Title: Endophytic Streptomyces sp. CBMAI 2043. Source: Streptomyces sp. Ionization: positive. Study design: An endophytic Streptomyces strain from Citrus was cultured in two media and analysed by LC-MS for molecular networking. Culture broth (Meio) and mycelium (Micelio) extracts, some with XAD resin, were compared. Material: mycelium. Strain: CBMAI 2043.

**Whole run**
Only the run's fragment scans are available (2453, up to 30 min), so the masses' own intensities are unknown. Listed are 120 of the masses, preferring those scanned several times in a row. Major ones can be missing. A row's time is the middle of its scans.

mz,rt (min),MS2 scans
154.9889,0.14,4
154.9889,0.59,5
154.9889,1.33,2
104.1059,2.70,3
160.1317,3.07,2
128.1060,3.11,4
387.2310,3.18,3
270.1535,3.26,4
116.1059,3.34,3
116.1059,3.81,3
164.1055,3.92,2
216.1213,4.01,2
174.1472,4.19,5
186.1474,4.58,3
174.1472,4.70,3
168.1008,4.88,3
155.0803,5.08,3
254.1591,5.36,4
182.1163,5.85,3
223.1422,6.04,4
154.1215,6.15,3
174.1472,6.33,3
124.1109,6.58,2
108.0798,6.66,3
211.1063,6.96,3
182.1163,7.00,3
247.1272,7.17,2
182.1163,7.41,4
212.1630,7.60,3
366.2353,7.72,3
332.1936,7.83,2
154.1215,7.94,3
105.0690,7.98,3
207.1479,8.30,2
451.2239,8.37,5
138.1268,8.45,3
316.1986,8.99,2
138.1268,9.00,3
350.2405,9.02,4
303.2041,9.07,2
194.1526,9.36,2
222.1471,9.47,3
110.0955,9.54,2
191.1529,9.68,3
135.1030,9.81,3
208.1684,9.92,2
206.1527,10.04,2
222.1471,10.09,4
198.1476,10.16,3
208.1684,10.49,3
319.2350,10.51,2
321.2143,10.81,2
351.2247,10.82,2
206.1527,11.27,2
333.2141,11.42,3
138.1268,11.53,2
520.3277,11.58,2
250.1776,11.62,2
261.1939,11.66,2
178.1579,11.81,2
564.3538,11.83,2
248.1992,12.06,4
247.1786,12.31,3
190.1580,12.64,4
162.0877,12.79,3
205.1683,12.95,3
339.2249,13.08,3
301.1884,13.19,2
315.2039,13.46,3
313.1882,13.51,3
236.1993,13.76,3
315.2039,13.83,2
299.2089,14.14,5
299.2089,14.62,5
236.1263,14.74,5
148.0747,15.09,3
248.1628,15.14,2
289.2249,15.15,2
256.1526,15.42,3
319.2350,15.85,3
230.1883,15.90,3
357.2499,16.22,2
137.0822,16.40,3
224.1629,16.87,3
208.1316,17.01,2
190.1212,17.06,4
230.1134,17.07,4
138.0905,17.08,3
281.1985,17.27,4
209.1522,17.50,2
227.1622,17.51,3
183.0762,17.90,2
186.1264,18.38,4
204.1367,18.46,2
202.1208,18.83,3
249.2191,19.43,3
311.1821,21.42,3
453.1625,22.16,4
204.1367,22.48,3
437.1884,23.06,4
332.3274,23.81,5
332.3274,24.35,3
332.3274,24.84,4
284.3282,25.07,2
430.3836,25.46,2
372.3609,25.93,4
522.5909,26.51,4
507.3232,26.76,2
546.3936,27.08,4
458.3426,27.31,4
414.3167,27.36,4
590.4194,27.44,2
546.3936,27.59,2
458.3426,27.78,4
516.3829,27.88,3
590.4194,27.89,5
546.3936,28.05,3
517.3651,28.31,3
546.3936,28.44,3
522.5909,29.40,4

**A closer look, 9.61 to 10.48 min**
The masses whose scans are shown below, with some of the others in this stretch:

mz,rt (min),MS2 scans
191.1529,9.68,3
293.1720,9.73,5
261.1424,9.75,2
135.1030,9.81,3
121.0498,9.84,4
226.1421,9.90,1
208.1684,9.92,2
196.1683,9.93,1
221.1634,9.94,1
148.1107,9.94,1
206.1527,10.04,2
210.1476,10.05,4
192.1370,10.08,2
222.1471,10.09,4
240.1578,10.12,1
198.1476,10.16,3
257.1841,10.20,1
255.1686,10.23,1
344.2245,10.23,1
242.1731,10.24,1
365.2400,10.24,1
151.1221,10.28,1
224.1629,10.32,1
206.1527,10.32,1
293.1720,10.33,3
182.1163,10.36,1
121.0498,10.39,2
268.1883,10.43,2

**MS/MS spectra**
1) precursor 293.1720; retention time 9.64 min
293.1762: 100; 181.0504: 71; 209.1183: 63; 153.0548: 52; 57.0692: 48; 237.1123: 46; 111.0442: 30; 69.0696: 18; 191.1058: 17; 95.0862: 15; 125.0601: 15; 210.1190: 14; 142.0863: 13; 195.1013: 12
Ion formula probably C17H25O4+. A better scan would help confirm this.
Fragment ions: 57.0692 C4H9+; 69.0696 C5H9+; 95.0862 C7H11+ (C10H14O4 lost); 111.0442 C6H7O2+ (C11H18O2 lost); 125.0601 C7H9O2+ (C10H16O2 lost); 153.0548 C8H9O3+ (C9H16O lost); 181.0504 C9H9O4+ (C8H16 lost); 191.1058 C12H15O2+ (C5H10O2 lost); 195.1013 C11H15O3+ (C6H10O lost); 209.1183 C12H17O3+ (C5H8O lost); 237.1123 C13H17O4+ (C4H8 lost); 293.1762 C17H25O4+ (precursor)

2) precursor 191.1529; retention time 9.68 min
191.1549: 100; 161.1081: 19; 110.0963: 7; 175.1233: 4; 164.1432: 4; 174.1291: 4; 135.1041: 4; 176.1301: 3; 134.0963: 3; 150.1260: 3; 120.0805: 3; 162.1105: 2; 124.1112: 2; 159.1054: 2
Ion C12H19N2+, likely [M+H]+ of C12H18N2; structure open.
Fragment ions: 110.0963 C7H12N+ (C5H7N lost); 120.0805 C8H10N+ (C4H9N lost); 124.1112 C8H14N+ (C4H5N lost); 134.0963 C9H12N+ (C3H7N lost); 135.1041 C9H13N+•; 161.1081 C10H13N2+ (C2H6 lost); 164.1432 C11H18N+ (HCN lost); 175.1233 C11H15N2+ (CH4 lost); 176.1301 C11H16N2+•; 191.1549 C12H19N2+ (precursor)

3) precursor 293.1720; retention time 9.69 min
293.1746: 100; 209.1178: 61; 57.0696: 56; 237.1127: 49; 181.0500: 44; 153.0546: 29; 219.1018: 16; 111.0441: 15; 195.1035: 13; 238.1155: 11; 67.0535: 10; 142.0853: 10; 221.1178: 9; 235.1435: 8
Losses from the precursor: C4H8 to 237.1127. Small ions: 111.0441 C6H7O2+, 67.0535 C5H7+, 57.0696 C4H9+. No formula scored well. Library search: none.

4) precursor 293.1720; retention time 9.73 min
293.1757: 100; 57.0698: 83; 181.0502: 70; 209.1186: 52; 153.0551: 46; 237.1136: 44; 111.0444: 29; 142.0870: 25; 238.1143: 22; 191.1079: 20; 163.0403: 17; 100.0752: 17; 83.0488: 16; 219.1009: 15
Small ions: 142.0870 C7H12NO2+, 111.0444 C6H7O2+, 57.0698 C4H9+. No formula scored well. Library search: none.

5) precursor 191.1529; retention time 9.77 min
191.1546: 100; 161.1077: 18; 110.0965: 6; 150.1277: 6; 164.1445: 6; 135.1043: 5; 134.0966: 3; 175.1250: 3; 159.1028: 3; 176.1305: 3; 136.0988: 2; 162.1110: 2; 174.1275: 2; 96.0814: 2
Composition C12H19N2+; not identified further.
Fragment ions: 96.0814 C6H10N+ (C6H9N lost); 110.0965 C7H12N+ (C5H7N lost); 134.0966 C9H12N+ (C3H7N lost); 135.1043 C9H13N+•; 136.0988 C8H12N2+•; 150.1277 C10H16N+ (C2H3N lost); 161.1077 C10H13N2+ (C2H6 lost); 174.1275 C12H16N+ (NH3 lost); 176.1305 C11H16N2+•; 191.1546 C12H19N2+ (precursor)

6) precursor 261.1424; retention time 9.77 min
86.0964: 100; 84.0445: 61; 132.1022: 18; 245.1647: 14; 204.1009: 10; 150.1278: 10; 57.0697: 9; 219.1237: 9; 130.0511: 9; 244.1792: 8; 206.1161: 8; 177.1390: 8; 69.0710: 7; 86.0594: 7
Ion C11H21N2O5+, likely [M+H]+ of C11H20N2O5; structure open.
Possible structures for C11H20N2O5 [M+H]+ (probability): gamma-Glu-Ile, CCC(C)C(NC(=O)CCC(N)C(=O)O)C(=O)O 0.29; gamma-Glutamylleucine, CC(C)CC(NC(=O)CCC(N)C(=O)O)C(=O)O 0.27; Glu-Leu, CC(C)CC(NC(=O)C(N)CCC(=O)O)C(=O)O 0.04; none of these 0.40
Fragment ions: 57.0697 C4H9+; 84.0445 C4H6NO+ (C7H15NO4 lost); 86.0594 C4H8NO+ (C7H13NO4 lost); 86.0964 C5H12N+ (C6H9NO5 lost); 132.1022 C6H14NO2+ (C5H7NO3 lost); 150.1278 C10H16N+ (CH5NO5 lost); 219.1237 C10H19O5+ (CH2N2 lost)

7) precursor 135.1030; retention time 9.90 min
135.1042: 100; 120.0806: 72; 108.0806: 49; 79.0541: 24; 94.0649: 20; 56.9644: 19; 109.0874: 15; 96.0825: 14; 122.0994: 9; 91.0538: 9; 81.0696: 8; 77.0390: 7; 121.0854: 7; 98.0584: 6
Small ions: 120.0806 C8H10N+, 108.0806 C7H10N+, 94.0649 C6H8N+, 91.0538 C7H7+, 81.0696 C6H9+, 79.0541 C6H7+, 77.0390 C6H5+. Possible markers: 120.0806 (phenylalanine immonium). No formula scored well. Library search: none.

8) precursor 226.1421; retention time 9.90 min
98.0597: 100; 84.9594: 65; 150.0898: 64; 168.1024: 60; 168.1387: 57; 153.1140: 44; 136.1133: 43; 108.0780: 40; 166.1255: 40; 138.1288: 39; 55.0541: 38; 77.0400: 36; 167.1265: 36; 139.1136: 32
Composition C12H20NO3+; not identified further.
Fragment ions: 55.0541 C4H7+ (C8H13NO3 lost); 98.0597 C5H8NO+ (C7H12O2 lost); 138.1288 C9H16N+ (C3H4O3 lost); 168.1024 C9H14NO2+ (C3H6O lost); 168.1387 C10H18NO+ (C2H2O2 lost)

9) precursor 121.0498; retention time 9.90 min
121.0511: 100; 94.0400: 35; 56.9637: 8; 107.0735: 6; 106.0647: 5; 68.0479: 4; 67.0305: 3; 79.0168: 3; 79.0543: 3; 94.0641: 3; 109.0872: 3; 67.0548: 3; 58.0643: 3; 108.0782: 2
[M+H]+ of C5H4N4; best candidate, uncertain: Purine, c1ncc2nc[nH]c2n1. A better scan would help confirm this.
Possible structures for C5H4N4 [M+H]+ (probability): Purine, c1ncc2nc[nH]c2n1 0.67; 2-(1H-azirin-2-yl)-1,3,5-triazine, C1=C(c2ncncn2)N1 0.05; 1H-pyrrolo[2,3-d]imidazol-5-imine, N=C1C=c2[nH]cnc2=N1 0.05; 2,4,7,8-tetrazabicyclo[4.2.1]nona-1(8),2,4,6(9)-tetraene, C1=NC=Nc2cc1[nH]n2 0.03; none of these 0.20
Fragment ions: 94.0400 C4H4N3+ (HCN lost); 121.0511 C5H5N4+ (precursor)

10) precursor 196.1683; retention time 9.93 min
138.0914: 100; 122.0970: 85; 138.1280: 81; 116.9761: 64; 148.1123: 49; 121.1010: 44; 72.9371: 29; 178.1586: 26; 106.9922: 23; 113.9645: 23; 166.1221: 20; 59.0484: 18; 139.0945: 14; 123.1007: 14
Composition C12H22NO+; not identified further.
Fragment ions: 59.0484 C3H7O+ (C9H15N lost); 121.1010 C9H13+ (C3H9NO lost); 122.0970 C8H12N+ (C4H10O lost); 138.0914 C8H12NO+ (C4H10 lost); 138.1280 C9H16N+ (C3H6O lost); 148.1123 C10H14N+; 166.1221 C10H16NO+ (C2H6 lost); 178.1586 C12H20N+ (H2O lost)

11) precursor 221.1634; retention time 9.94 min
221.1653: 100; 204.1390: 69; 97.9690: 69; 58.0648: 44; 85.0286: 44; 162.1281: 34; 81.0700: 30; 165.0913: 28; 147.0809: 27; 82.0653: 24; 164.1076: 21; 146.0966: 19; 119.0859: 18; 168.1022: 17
Ion C13H21N2O+, likely [M+H]+ of C13H20N2O; structure open.
Fragment ions: 58.0648 C3H8N+ (C10H13NO lost); 81.0700 C6H9+ (C7H12N2O lost); 82.0653 C5H8N+ (C8H13NO lost); 119.0859 C9H11+ (C4H10N2O lost); 146.0966 C10H12N+ (C3H9NO lost); 147.0809 C10H11O+ (C3H10N2 lost); 162.1281 C11H16N+ (C2H5NO lost); 164.1076 C10H14NO+ (C3H7N lost); 204.1390 C13H18NO+ (NH3 lost); 221.1653 C13H21N2O+ (precursor)

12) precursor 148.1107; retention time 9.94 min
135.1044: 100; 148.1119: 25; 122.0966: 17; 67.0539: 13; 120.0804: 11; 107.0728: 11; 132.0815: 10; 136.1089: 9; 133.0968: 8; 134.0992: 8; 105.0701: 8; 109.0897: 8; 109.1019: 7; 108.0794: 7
Ion formula probably C10H14N+.
Fragment ions: 67.0539 C5H7+ (C5H7N lost); 105.0701 C8H9+ (C2H5N lost); 107.0728 C7H9N+•; 109.1019 C8H13+ (C2HN lost); 120.0804 C8H10N+ (C2H4 lost); 122.0966 C8H12N+ (C2H2 lost); 132.0815 C9H10N+ (CH4 lost); 135.1044 C9H13N+•; 148.1119 C10H14N+ (precursor)

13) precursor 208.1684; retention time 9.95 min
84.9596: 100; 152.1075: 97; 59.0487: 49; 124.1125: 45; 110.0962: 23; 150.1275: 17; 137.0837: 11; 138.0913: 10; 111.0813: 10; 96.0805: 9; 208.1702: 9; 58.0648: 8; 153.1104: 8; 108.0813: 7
Ion C13H22NO+, likely [M+H]+ of C13H21NO; structure open.
Fragment ions: 58.0648 C3H8N+ (C10H14O lost); 59.0487 C3H7O+ (C10H15N lost); 96.0805 C6H10N+ (C7H12O lost); 108.0813 C7H10N+ (C6H12O lost); 110.0962 C7H12N+ (C6H10O lost); 111.0813 C7H11O+ (C6H11N lost); 124.1125 C8H14N+ (C5H8O lost); 137.0837 C8H11NO+•; 138.0913 C8H12NO+ (C5H10 lost); 150.1275 C10H16N+ (C3H6O lost); 152.1075 C9H14NO+ (C4H8 lost); 208.1702 C13H22NO+ (precursor)

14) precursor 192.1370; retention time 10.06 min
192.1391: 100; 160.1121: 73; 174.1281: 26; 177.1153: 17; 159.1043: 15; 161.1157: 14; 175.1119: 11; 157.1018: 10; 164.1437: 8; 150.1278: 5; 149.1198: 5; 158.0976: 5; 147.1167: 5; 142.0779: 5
Composition C12H18NO+; not identified further.
Fragment ions: 147.1167 C11H15+ (CH3NO lost); 150.1278 C10H16N+ (C2H2O lost); 157.1018 C12H13+ (H2O + NH3 lost); 159.1043 C11H13N+•; 160.1121 C11H14N+ (CH4O lost); 164.1437 C11H18N+ (CO lost); 174.1281 C12H16N+ (H2O lost); 175.1119 C12H15O+ (NH3 lost); 177.1153 C11H15NO+•; 192.1391 C12H18NO+ (precursor)

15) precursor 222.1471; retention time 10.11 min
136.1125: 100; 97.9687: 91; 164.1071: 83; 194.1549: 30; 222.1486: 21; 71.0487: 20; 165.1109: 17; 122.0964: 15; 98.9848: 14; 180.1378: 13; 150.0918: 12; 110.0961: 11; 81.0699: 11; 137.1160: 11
Composition C13H20NO2+; not identified further.
Fragment ions: 71.0487 C4H7O+ (C9H13NO lost); 81.0699 C6H9+ (C7H11NO2 lost); 110.0961 C7H12N+ (C6H8O2 lost); 122.0964 C8H12N+ (C5H8O2 lost); 136.1125 C9H14N+ (C4H6O2 lost); 150.0918 C9H12NO+ (C4H8O lost); 164.1071 C10H14NO+ (C3H6O lost); 180.1378 C11H18NO+ (C2H2O lost); 194.1549 C12H20NO+ (CO lost); 222.1486 C13H20NO2+ (precursor)

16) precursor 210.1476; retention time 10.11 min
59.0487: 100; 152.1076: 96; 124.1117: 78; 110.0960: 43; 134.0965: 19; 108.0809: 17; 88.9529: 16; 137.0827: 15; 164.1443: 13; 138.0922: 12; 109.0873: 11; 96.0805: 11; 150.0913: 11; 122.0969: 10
Composition C12H20NO2+; not identified further.
Fragment ions: 59.0487 C3H7O+ (C9H13NO lost); 96.0805 C6H10N+ (C6H10O2 lost); 108.0809 C7H10N+ (C5H10O2 lost); 110.0960 C7H12N+ (C5H8O2 lost); 122.0969 C8H12N+ (C4H8O2 lost); 124.1117 C8H14N+ (C4H6O2 lost); 134.0965 C9H12N+ (C3H8O2 lost); 137.0827 C8H11NO+•; 138.0922 C8H12NO+ (C4H8O lost); 150.0913 C9H12NO+ (C3H8O lost); 152.1076 C9H14NO+ (C3H6O lost); 164.1443 C11H18N+ (CH2O2 lost)

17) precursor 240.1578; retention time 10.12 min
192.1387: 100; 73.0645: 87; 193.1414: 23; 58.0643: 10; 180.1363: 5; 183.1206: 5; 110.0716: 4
Ion formula probably C13H22NO3+.
Fragment ions: 58.0643 C3H8N+ (C10H14O3 lost); 73.0645 C4H9O+ (C9H13NO2 lost); 192.1387 C12H18NO+ (CH4O2 lost)

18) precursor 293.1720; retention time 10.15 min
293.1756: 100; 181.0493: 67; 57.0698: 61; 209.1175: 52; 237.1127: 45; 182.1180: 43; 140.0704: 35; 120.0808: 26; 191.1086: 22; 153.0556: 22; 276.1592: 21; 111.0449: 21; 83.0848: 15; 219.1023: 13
Losses from the precursor: C4H8 to 237.1127. Small ions: 120.0808 C8H10N+, 111.0449 C6H7O2+, 83.0848 C6H11+, 57.0698 C4H9+. Possible markers: 120.0808 (phenylalanine immonium). No formula scored well. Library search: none.

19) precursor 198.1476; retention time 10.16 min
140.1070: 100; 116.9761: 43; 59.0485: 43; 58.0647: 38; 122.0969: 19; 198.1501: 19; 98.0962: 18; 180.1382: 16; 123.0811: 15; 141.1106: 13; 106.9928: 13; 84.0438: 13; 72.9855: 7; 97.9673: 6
Ion C11H20NO2+, likely [M+H]+ of C11H19NO2; structure open.
Fragment ions: 58.0647 C3H8N+ (C8H12O2 lost); 59.0485 C3H7O+ (C8H13NO lost); 84.0438 C4H6NO+ (C7H14O lost); 98.0962 C6H12N+ (C5H8O2 lost); 122.0969 C8H12N+ (C3H8O2 lost); 123.0811 C8H11O+ (C3H9NO lost); 140.1070 C8H14NO+ (C3H6O lost); 180.1382 C11H18NO+ (H2O lost); 198.1501 C11H20NO2+ (precursor)

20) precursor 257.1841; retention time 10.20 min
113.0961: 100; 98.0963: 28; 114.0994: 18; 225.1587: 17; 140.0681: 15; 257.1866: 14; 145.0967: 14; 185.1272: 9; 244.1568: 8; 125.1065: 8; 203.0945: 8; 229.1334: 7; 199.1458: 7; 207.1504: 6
Ion formula probably C13H25N2O3+.
Fragment ions: 98.0963 C6H12N+ (C7H13NO3 lost); 113.0961 C7H13O+ (C6H12N2O2 lost); 125.1065 C7H13N2+ (C6H12O3 lost); 145.0967 C6H13N2O2+ (C7H12O lost); 207.1504 C12H19N2O+; 225.1587 C12H21N2O2+ (CH4O lost); 257.1866 C13H25N2O3+ (precursor)

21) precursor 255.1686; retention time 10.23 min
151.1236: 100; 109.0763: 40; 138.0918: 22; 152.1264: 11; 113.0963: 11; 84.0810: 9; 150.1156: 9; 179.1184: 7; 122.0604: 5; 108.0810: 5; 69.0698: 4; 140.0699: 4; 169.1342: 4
Small ions: 113.0963 C7H13O+, 84.0810 C5H10N+. Ranked ion formulas (unconfirmed): C13H23N2O3+ 0.35. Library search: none.

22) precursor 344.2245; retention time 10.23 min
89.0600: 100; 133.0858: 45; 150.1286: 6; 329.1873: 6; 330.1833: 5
[M+NH4]+ of C14H30O8: heptaethylene glycol, OCCOCCOCCOCCOCCOCCOCCO.
Possible structures for C14H30O8 [M+NH4]+ (probability): heptaethylene glycol, OCCOCCOCCOCCOCCOCCOCCO 1.00; none of these 0.00
Fragment ions: 89.0600 C4H9O2+ (*CCOCCO); 133.0858 C6H13O3+ (*CCOCCOCCO); 150.1286 C10H16N+

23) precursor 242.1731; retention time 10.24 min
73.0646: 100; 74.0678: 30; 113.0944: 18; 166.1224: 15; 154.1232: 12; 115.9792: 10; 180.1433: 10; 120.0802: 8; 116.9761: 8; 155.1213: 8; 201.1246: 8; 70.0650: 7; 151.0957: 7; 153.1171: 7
Ion formula probably C13H24NO3+.
Fragment ions: 70.0650 C4H8N+ (C9H16O3 lost); 73.0646 C4H9O+ (C9H15NO2 lost); 120.0802 C8H10N+; 154.1232 C9H16NO+ (C4H8O2 lost); 166.1224 C10H16NO+ (C3H8O2 lost)

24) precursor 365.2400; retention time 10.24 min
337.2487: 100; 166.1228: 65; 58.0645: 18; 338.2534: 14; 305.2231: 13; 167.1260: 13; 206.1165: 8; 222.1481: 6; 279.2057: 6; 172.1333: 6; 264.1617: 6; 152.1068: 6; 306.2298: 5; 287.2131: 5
Losses from the precursor: CO to 337.2487, C2H4O2 to 305.2231. Small ions: 166.1228 C10H16NO+, 58.0645 C3H8N+. Ranked ion formulas (unconfirmed): C20H33N2O4+ 0.40. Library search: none.

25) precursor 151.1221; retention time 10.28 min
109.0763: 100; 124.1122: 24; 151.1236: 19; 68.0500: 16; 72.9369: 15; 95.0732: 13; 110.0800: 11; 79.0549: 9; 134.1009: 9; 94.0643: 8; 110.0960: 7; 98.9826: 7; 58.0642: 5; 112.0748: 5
Ion C9H15N2+, likely [M+H]+ of C9H14N2; structure open.
Fragment ions: 58.0642 C3H8N+ (C6H7N lost); 68.0500 C4H6N+ (C5H9N lost); 79.0549 C6H7+ (C3H8N2 lost); 94.0643 C6H8N+ (C3H7N lost); 109.0763 C6H9N2+ (C3H6 lost); 110.0960 C7H12N+ (C2H3N lost); 124.1122 C8H14N+ (HCN lost); 151.1236 C9H15N2+ (precursor)

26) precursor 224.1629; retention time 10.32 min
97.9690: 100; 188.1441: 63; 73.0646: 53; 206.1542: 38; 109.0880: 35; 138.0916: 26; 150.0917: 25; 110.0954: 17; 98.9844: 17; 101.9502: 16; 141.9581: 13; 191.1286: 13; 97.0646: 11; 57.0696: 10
Ion C13H22NO2+, likely [M+H]+ of C13H21NO2; structure open.
Fragment ions: 57.0696 C4H9+ (C9H13NO2 lost); 73.0646 C4H9O+ (C9H13NO lost); 97.0646 C6H9O+ (C7H13NO lost); 138.0916 C8H12NO+ (C5H10O lost); 150.0917 C9H12NO+ (C4H10O lost); 188.1441 C13H18N+ (2 H2O lost); 206.1542 C13H20NO+ (H2O lost)

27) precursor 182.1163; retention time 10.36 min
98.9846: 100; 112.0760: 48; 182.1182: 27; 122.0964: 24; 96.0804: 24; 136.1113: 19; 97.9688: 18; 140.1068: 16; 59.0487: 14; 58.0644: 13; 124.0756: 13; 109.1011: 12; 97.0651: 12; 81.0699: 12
Ion C10H16NO2+, likely [M+H]+ of C10H15NO2; structure open.
Fragment ions: 58.0644 C3H8N+ (C7H8O2 lost); 59.0487 C3H7O+ (C7H9NO lost); 81.0699 C6H9+ (C4H7NO2 lost); 96.0804 C6H10N+ (C4H6O2 lost); 97.0651 C6H9O+ (C4H7NO lost); 109.1011 C8H13+ (C2H3NO2 lost); 112.0760 C6H10NO+ (C4H6O lost); 122.0964 C8H12N+ (C2H4O2 lost); 124.0756 C7H10NO+ (C3H6O lost); 136.1113 C9H14N+ (CH2O2 lost); 140.1068 C8H14NO+ (C2H2O lost); 182.1182 C10H16NO2+ (precursor)

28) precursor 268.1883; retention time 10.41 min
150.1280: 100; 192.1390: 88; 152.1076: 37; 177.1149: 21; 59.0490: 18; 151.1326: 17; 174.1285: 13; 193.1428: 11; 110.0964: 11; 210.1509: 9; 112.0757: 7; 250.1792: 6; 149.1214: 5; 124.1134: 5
Ion C15H26NO3+, likely [M+H]+ of C15H25NO3; structure open.
Fragment ions: 59.0490 C3H7O+; 110.0964 C7H12N+ (C8H14O3 lost); 112.0757 C6H10NO+ (C9H16O2 lost); 150.1280 C10H16N+ (C5H10O3 lost); 152.1076 C9H14NO+ (C6H12O2 lost); 174.1285 C12H16N+; 192.1390 C12H18NO+ (C3H8O2 lost); 250.1792 C15H24NO2+ (H2O lost)

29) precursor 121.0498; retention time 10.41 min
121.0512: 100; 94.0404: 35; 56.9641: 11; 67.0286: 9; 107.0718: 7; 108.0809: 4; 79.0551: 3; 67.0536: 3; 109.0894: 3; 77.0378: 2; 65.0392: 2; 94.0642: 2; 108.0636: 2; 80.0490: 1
Ion C5H5N4+, likely [M+H]+ of C5H4N4; structure open. The call may need more than this one scan.
Possible structures for C5H4N4 [M+H]+ (probability): Purine, c1ncc2nc[nH]c2n1 0.51; none of these 0.49
Fragment ions: 67.0286 C3H3N2+ (C2H2N2 lost); 94.0404 C4H4N3+ (HCN lost); 121.0512 C5H5N4+ (precursor)

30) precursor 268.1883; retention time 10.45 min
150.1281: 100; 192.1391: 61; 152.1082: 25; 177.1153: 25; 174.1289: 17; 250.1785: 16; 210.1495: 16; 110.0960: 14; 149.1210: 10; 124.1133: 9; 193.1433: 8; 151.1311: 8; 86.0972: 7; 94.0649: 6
Ion C15H26NO3+, likely [M+H]+ of C15H25NO3; structure open.
Fragment ions: 86.0972 C5H12N+ (C10H14O3 lost); 94.0649 C6H8N+ (C9H18O3 lost); 110.0960 C7H12N+ (C8H14O3 lost); 150.1281 C10H16N+ (C5H10O3 lost); 177.1153 C11H15NO+•; 192.1391 C12H18NO+ (C3H8O2 lost); 210.1495 C12H20NO2+ (C3H6O lost)

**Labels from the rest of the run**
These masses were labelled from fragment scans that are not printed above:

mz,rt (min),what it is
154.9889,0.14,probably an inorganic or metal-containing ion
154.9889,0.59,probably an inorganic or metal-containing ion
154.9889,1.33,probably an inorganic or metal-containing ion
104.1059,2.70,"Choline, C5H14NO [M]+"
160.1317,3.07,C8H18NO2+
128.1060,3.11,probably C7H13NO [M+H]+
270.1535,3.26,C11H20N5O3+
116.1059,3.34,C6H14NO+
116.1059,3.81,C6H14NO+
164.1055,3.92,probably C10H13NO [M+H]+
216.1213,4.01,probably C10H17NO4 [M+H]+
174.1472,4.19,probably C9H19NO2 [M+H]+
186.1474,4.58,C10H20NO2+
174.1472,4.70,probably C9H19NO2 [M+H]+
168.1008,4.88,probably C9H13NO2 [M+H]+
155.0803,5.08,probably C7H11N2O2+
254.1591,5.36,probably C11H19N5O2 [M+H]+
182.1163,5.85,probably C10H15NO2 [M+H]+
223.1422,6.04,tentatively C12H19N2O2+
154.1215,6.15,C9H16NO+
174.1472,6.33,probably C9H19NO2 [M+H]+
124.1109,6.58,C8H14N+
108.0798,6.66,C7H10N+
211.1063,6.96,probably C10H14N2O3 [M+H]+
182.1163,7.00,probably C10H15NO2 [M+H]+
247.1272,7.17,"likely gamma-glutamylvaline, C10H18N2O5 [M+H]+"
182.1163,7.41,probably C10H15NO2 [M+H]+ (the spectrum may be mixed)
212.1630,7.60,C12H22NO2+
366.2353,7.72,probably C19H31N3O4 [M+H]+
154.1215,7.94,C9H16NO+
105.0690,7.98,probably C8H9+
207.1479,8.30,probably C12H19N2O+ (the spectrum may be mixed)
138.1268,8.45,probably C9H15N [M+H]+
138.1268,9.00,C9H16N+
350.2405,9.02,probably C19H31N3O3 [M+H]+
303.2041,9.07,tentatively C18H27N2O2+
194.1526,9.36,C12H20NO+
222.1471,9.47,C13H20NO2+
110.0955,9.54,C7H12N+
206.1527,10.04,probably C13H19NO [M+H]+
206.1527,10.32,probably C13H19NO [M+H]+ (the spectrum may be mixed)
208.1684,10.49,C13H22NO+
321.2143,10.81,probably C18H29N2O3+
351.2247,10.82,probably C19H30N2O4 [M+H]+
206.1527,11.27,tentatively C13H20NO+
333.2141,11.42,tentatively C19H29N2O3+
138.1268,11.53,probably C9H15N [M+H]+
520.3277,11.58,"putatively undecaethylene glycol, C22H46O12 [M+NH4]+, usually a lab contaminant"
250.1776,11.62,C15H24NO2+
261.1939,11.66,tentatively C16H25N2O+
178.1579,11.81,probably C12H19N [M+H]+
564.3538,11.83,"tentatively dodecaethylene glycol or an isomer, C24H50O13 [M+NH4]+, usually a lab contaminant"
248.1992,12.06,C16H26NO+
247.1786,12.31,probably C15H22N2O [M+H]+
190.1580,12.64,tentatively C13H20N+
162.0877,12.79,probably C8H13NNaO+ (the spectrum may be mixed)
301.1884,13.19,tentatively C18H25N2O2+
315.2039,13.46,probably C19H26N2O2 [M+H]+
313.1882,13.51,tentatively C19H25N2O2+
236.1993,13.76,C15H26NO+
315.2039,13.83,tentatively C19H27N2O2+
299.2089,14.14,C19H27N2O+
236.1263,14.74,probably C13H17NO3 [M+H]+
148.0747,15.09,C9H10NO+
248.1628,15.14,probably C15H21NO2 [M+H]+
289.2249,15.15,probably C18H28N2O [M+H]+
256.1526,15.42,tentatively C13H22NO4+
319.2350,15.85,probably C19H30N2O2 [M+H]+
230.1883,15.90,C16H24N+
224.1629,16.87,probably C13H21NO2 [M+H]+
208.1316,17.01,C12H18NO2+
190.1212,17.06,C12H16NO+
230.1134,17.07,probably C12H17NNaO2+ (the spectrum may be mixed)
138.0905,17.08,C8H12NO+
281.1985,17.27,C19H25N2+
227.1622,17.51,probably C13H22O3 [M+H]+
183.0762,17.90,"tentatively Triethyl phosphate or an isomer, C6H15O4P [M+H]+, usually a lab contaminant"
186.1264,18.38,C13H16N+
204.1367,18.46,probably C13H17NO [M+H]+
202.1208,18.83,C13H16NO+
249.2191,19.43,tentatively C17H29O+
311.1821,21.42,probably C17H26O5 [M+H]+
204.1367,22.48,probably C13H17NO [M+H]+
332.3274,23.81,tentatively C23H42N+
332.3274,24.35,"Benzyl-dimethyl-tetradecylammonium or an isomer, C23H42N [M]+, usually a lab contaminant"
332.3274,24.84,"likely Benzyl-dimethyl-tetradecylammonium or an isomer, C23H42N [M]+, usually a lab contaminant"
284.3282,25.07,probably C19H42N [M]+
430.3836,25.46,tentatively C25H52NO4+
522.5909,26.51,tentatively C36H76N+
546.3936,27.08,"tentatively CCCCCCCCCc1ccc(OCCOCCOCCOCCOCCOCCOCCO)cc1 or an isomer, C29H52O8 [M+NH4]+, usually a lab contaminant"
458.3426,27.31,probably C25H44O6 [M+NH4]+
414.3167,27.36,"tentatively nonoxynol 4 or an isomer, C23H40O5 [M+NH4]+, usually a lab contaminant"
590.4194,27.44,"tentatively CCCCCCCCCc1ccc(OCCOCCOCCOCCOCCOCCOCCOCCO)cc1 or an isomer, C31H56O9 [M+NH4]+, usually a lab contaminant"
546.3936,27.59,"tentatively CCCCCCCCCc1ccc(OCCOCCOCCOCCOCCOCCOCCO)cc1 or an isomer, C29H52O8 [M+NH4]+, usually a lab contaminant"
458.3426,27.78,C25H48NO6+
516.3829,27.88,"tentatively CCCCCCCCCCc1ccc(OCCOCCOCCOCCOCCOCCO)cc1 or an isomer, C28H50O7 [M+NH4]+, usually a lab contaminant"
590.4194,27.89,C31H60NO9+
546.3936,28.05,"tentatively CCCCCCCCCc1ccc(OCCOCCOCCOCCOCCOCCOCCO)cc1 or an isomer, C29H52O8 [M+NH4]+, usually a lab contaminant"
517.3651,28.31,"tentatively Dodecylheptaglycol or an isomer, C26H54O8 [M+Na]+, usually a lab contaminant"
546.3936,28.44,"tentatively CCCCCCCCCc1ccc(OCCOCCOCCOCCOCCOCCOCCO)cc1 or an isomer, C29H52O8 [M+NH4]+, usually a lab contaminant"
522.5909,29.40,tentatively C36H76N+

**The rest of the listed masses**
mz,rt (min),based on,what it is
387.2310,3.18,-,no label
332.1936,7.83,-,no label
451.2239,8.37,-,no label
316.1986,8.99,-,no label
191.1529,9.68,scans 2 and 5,probably C12H18N2 [M+H]+
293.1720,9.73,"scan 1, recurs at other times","tentatively C17H25O4+ (perhaps background, or a peak's tail)"
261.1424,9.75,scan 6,probably C11H20N2O5 [M+H]+
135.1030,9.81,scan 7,no label
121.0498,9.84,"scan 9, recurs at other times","tentatively Purine, C5H4N4 [M+H]+ (perhaps background, or a peak's tail)"
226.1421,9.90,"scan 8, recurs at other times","C12H20NO3+ (perhaps background, or a peak's tail)"
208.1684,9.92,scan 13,probably C13H21NO [M+H]+
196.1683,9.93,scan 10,C12H22NO+
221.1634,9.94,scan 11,probably C13H20N2O [M+H]+
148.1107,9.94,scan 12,tentatively C10H14N+
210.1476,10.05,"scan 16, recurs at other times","C12H20NO2+ (perhaps background, or a peak's tail)"
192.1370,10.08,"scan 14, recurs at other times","C12H18NO+ (perhaps background, or a peak's tail)"
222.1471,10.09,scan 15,C13H20NO2+
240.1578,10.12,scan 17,tentatively C13H22NO3+
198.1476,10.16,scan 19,probably C11H19NO2 [M+H]+
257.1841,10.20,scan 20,tentatively C13H25N2O3+
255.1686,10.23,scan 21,no label
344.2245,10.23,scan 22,"heptaethylene glycol, C14H30O8 [M+NH4]+, usually a lab contaminant"
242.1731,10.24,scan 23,tentatively C13H24NO3+
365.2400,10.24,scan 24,no label
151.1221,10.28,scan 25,probably C9H14N2 [M+H]+
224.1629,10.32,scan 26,probably C13H21NO2 [M+H]+
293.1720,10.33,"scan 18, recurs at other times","no label (perhaps background, or a peak's tail)"
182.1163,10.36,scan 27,probably C10H15NO2 [M+H]+
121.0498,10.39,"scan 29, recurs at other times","probably C5H4N4 [M+H]+ (perhaps background, or a peak's tail)"
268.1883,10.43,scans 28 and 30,probably C15H25NO3 [M+H]+
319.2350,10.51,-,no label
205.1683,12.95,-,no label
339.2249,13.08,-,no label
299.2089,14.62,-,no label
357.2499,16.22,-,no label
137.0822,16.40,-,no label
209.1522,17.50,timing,probably [M+H-H2O]+ of the molecule that gives 227.1622 (C13H22O3)
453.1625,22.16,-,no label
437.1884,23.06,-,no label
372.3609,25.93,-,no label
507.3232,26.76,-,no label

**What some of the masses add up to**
- At 17.51 min, 2 masses probably come from one molecule, C13H22O3: 227.1622 [M+H]+ and 209.1522 [M+H-H2O]+.